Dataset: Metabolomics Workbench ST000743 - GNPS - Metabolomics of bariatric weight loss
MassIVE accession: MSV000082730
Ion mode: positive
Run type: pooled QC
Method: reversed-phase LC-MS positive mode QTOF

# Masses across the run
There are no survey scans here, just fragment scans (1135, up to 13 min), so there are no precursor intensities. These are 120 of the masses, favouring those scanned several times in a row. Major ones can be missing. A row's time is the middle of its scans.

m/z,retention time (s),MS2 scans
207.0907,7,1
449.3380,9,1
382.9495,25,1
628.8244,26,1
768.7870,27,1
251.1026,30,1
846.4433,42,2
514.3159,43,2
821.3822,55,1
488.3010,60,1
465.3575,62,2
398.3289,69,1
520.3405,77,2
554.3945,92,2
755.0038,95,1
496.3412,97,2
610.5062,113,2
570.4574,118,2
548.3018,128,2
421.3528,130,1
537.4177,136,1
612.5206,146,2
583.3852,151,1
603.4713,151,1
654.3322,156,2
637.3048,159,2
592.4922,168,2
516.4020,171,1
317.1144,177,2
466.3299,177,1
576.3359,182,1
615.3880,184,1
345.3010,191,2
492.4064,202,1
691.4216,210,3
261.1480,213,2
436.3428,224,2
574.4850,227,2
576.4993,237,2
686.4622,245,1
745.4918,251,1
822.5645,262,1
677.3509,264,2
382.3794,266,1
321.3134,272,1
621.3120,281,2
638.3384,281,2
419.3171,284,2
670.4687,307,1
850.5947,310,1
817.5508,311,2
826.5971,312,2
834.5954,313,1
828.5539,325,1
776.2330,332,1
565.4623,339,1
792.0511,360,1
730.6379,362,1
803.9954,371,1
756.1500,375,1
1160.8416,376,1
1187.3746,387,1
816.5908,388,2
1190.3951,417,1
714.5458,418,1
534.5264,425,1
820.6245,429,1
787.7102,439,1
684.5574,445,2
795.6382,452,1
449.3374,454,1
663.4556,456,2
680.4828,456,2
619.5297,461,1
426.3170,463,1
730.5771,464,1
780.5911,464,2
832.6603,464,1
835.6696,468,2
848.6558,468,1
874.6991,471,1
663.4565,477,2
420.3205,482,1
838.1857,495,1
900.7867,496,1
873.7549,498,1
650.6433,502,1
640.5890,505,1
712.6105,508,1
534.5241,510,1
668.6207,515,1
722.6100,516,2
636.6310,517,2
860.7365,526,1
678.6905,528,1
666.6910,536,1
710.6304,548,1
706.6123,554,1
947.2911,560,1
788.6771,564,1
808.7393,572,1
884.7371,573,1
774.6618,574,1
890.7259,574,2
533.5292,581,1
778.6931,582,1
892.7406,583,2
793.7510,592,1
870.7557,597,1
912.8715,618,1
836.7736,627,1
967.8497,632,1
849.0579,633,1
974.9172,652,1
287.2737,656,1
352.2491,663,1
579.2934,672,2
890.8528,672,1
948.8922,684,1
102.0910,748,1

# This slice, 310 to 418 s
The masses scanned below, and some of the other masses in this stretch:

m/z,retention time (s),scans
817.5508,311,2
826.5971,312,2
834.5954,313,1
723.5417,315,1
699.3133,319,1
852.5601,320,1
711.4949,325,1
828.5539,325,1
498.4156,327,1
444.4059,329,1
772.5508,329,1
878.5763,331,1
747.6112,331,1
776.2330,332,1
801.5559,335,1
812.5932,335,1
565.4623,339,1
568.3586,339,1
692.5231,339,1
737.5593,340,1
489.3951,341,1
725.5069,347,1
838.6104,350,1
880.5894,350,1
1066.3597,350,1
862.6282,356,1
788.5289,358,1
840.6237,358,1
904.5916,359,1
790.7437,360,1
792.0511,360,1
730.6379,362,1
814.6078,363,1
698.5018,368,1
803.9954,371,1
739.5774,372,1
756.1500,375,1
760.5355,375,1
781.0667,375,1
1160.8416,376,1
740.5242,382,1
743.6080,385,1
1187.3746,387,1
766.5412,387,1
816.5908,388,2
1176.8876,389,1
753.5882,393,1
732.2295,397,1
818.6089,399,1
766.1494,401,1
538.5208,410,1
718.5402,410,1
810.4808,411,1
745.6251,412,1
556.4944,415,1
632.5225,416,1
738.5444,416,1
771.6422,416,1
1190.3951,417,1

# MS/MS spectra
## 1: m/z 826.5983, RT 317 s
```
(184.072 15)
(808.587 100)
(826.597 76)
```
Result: Probably PC 38:4;O, C46H84NO9P, as [M+H]+.
Peaks: 826.597: C46H85NO9P+ precursor; 808.587: C46H83NO8P+ (H2O lost); 184.072: C5H15NO4P+

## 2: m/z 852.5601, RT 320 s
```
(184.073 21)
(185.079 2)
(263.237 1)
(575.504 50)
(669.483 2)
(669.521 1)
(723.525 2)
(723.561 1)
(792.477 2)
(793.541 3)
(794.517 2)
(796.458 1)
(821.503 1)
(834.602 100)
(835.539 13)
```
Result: Ion formula C43H83NO13P+; adduct and structure open. This scan alone may not settle the call.

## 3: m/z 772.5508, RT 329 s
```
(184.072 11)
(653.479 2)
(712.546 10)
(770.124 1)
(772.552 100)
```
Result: Probably PC 34:3;O, C42H78NO9P, as [M+H]+.
Peaks: 772.552: C42H79NO9P+ precursor; 184.072: C5H15NO4P+

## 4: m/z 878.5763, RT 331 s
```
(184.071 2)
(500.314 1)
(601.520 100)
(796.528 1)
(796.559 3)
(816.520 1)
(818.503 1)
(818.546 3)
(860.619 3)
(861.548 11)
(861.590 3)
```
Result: phosphatidylinositol; PI 36:3; C45H81O13P; [M+NH4]+.
Peaks: 861.548: C45H82O13P+ (NH3 lost); 601.520: C39H69O4+

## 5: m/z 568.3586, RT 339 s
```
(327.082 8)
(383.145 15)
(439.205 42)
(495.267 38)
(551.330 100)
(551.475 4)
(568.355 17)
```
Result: Ion C34H51NO4P+, likely [M+NH4]+ of C34H47O4P; structure open.
Peaks: 568.355: C34H51NO4P+ precursor; 551.330: C34H48O4P+ (NH3 lost); 495.267: C30H40O4P+ (C4H11N lost); 439.205: C26H32O4P+
Ranked candidates for C34H47O4P [M+NH4]+: 22% bis(2,4-ditert-butylphenyl) phenyl phosphate, CC(C)(C)c1ccc(OP(=O)(Oc2ccccc2)Oc2ccc(C(C)(C)C)cc2C(C)(C)C)c(C(C)(C)C)c1; 12% CC(C)(C)c1ccc(OP(=O)(Oc2ccc(C(C)(C)C)cc2)Oc2ccc(C(C)(C)C)cc2C(C)(C)C)cc1 (in silico); 66% something else

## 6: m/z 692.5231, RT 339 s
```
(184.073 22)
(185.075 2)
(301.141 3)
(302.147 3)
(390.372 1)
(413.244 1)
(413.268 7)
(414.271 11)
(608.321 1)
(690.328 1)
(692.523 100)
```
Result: phosphatidylcholine; PC 29:0; C37H74NO8P; [M+H]+.
Peaks: 692.523: C37H75NO8P+ precursor; 413.268: C19H42O7P+; 390.372: C26H48NO+; 301.141: C11H26O7P+; 184.073: C5H15NO4P+

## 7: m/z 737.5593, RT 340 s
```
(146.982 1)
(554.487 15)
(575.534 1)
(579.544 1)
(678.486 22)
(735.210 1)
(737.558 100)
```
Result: Ion C40H79N2NaO6P+, likely [M+Na]+ of C40H79N2O6P; structure open.
Peaks: 737.558: C40H79N2NaO6P+ precursor; 678.486: C37H70NNaO6P+ (C3H9N lost)

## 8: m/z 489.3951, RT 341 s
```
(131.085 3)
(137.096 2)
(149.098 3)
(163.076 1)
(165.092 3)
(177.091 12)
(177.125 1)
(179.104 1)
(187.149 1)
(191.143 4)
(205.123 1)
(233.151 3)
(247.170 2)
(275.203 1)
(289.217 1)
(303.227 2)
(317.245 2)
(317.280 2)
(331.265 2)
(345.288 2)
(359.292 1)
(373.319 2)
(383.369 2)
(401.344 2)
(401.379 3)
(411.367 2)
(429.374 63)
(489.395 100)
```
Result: Ion formula C31H53O4+; adduct and structure open.
Peaks: 489.395: C31H53O4+ precursor; 429.374: C29H49O2+ (C2H4O2 lost); 401.379: C28H49O+ (C3H4O3 lost); 191.143: C13H19O+; 177.091: C11H13O2+; 165.092: C10H13O2+; 131.085: C10H11+

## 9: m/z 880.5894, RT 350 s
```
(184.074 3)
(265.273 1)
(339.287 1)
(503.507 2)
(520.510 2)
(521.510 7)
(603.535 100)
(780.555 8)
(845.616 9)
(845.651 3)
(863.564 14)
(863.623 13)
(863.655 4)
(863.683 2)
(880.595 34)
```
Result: Fragments are those of a phosphatidylinositol. Mass fits PI 36:2, C45H83O13P, as [M+NH4]+. Sum composition; the individual chains are not resolved.
Peaks: 880.595: C45H87NO13P+ precursor; 863.564: C45H84O13P+ (NH3 lost); 780.555: C44H79NO8P+; 603.535: C39H71O4+

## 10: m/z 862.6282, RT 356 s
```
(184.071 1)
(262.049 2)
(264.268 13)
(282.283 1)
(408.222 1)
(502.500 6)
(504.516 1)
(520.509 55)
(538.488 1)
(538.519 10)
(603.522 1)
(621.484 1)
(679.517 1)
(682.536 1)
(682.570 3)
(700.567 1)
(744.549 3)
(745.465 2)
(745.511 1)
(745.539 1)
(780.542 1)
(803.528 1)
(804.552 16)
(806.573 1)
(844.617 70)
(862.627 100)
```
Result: Level 3: C46H87NO13 | [M+H]+ | Hex2Cer 18:1;O2/16:0 or isomer.
Peaks: 862.627: C46H88NO13+ precursor; 844.617: C46H86NO12+ (H2O lost); 538.519: C34H68NO3+; 520.509: C34H66NO2+; 502.500: C34H64NO+; 264.268: C18H34N+

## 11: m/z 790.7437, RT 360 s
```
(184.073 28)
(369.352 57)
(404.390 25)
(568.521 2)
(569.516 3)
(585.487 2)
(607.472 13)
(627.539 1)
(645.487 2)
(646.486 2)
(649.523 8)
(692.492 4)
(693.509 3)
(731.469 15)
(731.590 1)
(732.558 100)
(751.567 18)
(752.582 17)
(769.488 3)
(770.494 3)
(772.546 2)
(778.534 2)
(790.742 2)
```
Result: Tentative composition C54H96NO2+.

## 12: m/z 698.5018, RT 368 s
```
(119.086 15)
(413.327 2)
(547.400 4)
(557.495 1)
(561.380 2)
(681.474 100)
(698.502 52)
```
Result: Tentative composition C42H68NO7+.
Peaks: 698.502: C42H68NO7+ precursor; 681.474: C42H65O7+ (NH3 lost); 547.400: C33H55O6+; 119.086: C9H11+

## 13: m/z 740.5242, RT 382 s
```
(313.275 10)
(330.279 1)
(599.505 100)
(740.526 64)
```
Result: Ion formula C41H75NO8P+; adduct and structure open.
Peaks: 740.526: C41H75NO8P+ precursor; 599.505: C39H67O4+; 313.275: C19H37O3+

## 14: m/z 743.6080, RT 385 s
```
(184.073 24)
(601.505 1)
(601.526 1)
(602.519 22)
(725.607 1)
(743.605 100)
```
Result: [M+H]+ of SM 37:2;O2, C42H83N2O6P (rule-based lipid annotation).
Peaks: 743.605: C42H84N2O6P+ precursor; 184.073: C5H15NO4P+

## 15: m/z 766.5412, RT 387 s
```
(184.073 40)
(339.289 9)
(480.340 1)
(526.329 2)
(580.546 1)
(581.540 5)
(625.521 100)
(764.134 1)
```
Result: Ion formula C43H77NO8P+; adduct and structure open.
Peaks: 625.521: C41H69O4+; 339.289: C21H39O3+; 184.073: C5H15NO4P+

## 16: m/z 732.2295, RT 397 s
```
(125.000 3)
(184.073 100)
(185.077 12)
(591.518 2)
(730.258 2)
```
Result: Tentative formulas, best first: C36H39NNaO14+, score 0.15. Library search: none.

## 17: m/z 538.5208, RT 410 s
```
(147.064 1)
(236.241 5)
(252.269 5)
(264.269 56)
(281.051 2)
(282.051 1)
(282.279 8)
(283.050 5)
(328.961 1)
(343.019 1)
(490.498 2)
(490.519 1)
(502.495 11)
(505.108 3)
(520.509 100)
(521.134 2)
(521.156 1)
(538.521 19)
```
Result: Lipid: Cer 18:1;O2/16:0 (C34H67NO3, [M+H]+).
Peaks: 538.521: C34H68NO3+ precursor; 520.509: C34H66NO2+ (H2O lost); 282.279: C18H36NO+; 264.269: C18H34N+; 252.269: C17H34N+

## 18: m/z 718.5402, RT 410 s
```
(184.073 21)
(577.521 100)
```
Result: Ion formula C39H77NO8P+; adduct and structure open.
Peaks: 577.521: C37H69O4+; 184.073: C5H15NO4P+

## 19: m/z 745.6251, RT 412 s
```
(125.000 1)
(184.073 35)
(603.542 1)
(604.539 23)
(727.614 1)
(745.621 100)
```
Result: Level 3: SM 37:1;O2 | C42H85N2O6P | [M+H]+.
Peaks: 745.621: C42H86N2O6P+ precursor; 184.073: C5H15NO4P+

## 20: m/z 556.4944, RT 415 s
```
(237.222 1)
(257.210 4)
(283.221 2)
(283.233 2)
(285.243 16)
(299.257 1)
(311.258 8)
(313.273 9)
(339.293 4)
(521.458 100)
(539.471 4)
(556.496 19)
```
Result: Ion C33H66NO5+, likely [M+NH4]+ of C33H62O5; structure open.
Peaks: 556.496: C33H66NO5+ precursor; 521.458: C33H61O4+ (H2O + NH3 lost); 313.273: C19H37O3+; 311.258: C19H35O3+; 285.243: C17H33O3+; 257.210: C15H29O3+

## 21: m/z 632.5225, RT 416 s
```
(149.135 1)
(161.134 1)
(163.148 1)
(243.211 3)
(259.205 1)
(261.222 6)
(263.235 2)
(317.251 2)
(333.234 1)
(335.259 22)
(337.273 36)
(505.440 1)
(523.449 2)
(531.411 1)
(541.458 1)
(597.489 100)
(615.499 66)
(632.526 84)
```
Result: Ion C39H70NO5+, likely [M+NH4]+ of C39H66O5; structure open.
Peaks: 632.526: C39H70NO5+ precursor; 615.499: C39H67O5+ (NH3 lost); 597.489: C39H65O4+ (H2O + NH3 lost); 337.273: C21H37O3+; 335.259: C21H35O3+; 261.222: C18H29O+

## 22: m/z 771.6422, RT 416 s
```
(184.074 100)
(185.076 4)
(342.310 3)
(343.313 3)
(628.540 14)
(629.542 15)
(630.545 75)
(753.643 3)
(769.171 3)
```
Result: Lipid: SM 39:2;O2 (C44H87N2O6P, [M+H]+). Sum composition; the individual chains are not resolved.
Peaks: 628.540: C37H75NO4P+; 184.074: C5H15NO4P+

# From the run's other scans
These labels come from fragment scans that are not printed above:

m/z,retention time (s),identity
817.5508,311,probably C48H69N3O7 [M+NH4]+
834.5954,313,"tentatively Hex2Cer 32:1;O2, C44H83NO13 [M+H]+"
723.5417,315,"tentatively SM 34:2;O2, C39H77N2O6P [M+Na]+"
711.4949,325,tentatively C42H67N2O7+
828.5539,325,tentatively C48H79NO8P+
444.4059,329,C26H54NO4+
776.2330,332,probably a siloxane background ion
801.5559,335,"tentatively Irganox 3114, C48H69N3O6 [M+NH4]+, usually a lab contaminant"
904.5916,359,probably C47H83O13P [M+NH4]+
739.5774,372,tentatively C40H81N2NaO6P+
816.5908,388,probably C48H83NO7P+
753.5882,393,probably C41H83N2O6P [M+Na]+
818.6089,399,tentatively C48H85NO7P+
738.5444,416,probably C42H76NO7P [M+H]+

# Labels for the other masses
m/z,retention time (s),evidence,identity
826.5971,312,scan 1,"likely PC 38:4;O, C46H84NO9P [M+H]+"
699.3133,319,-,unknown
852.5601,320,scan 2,probably C43H83NO13P+
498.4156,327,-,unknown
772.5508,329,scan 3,"likely PC 34:3;O, C42H78NO9P [M+H]+"
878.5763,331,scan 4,"PI 36:3, C45H81O13P [M+NH4]+"
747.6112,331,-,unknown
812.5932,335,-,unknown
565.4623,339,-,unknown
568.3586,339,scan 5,probably C34H47O4P [M+NH4]+
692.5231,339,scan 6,"PC 29:0, C37H74NO8P [M+H]+"
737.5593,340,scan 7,probably C40H79N2O6P [M+Na]+
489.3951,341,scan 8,C31H53O4+
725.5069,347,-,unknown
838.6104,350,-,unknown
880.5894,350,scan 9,"PI 36:2, C45H83O13P [M+NH4]+"
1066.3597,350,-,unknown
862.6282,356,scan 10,"tentatively Hex2Cer 18:1;O2/16:0 or an isomer, C46H87NO13 [M+H]+"
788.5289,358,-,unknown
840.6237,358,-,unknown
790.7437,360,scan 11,tentatively C54H96NO2+
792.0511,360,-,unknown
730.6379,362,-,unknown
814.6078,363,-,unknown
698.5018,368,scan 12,tentatively C42H68NO7+
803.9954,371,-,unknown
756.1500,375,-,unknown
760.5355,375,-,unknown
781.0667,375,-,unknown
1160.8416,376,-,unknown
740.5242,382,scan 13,C41H75NO8P+
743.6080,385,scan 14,"SM 37:2;O2, C42H83N2O6P [M+H]+"
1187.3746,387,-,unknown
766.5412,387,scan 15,C43H77NO8P+
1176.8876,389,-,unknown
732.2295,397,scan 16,unknown
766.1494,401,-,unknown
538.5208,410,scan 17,"Cer 18:1;O2/16:0, C34H67NO3 [M+H]+"
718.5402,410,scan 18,C39H77NO8P+
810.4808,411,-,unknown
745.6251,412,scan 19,"SM 37:1;O2, C42H85N2O6P [M+H]+"
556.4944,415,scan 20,probably C33H62O5 [M+NH4]+
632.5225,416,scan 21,probably C39H66O5 [M+NH4]+
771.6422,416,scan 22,"SM 39:2;O2, C44H87N2O6P [M+H]+"
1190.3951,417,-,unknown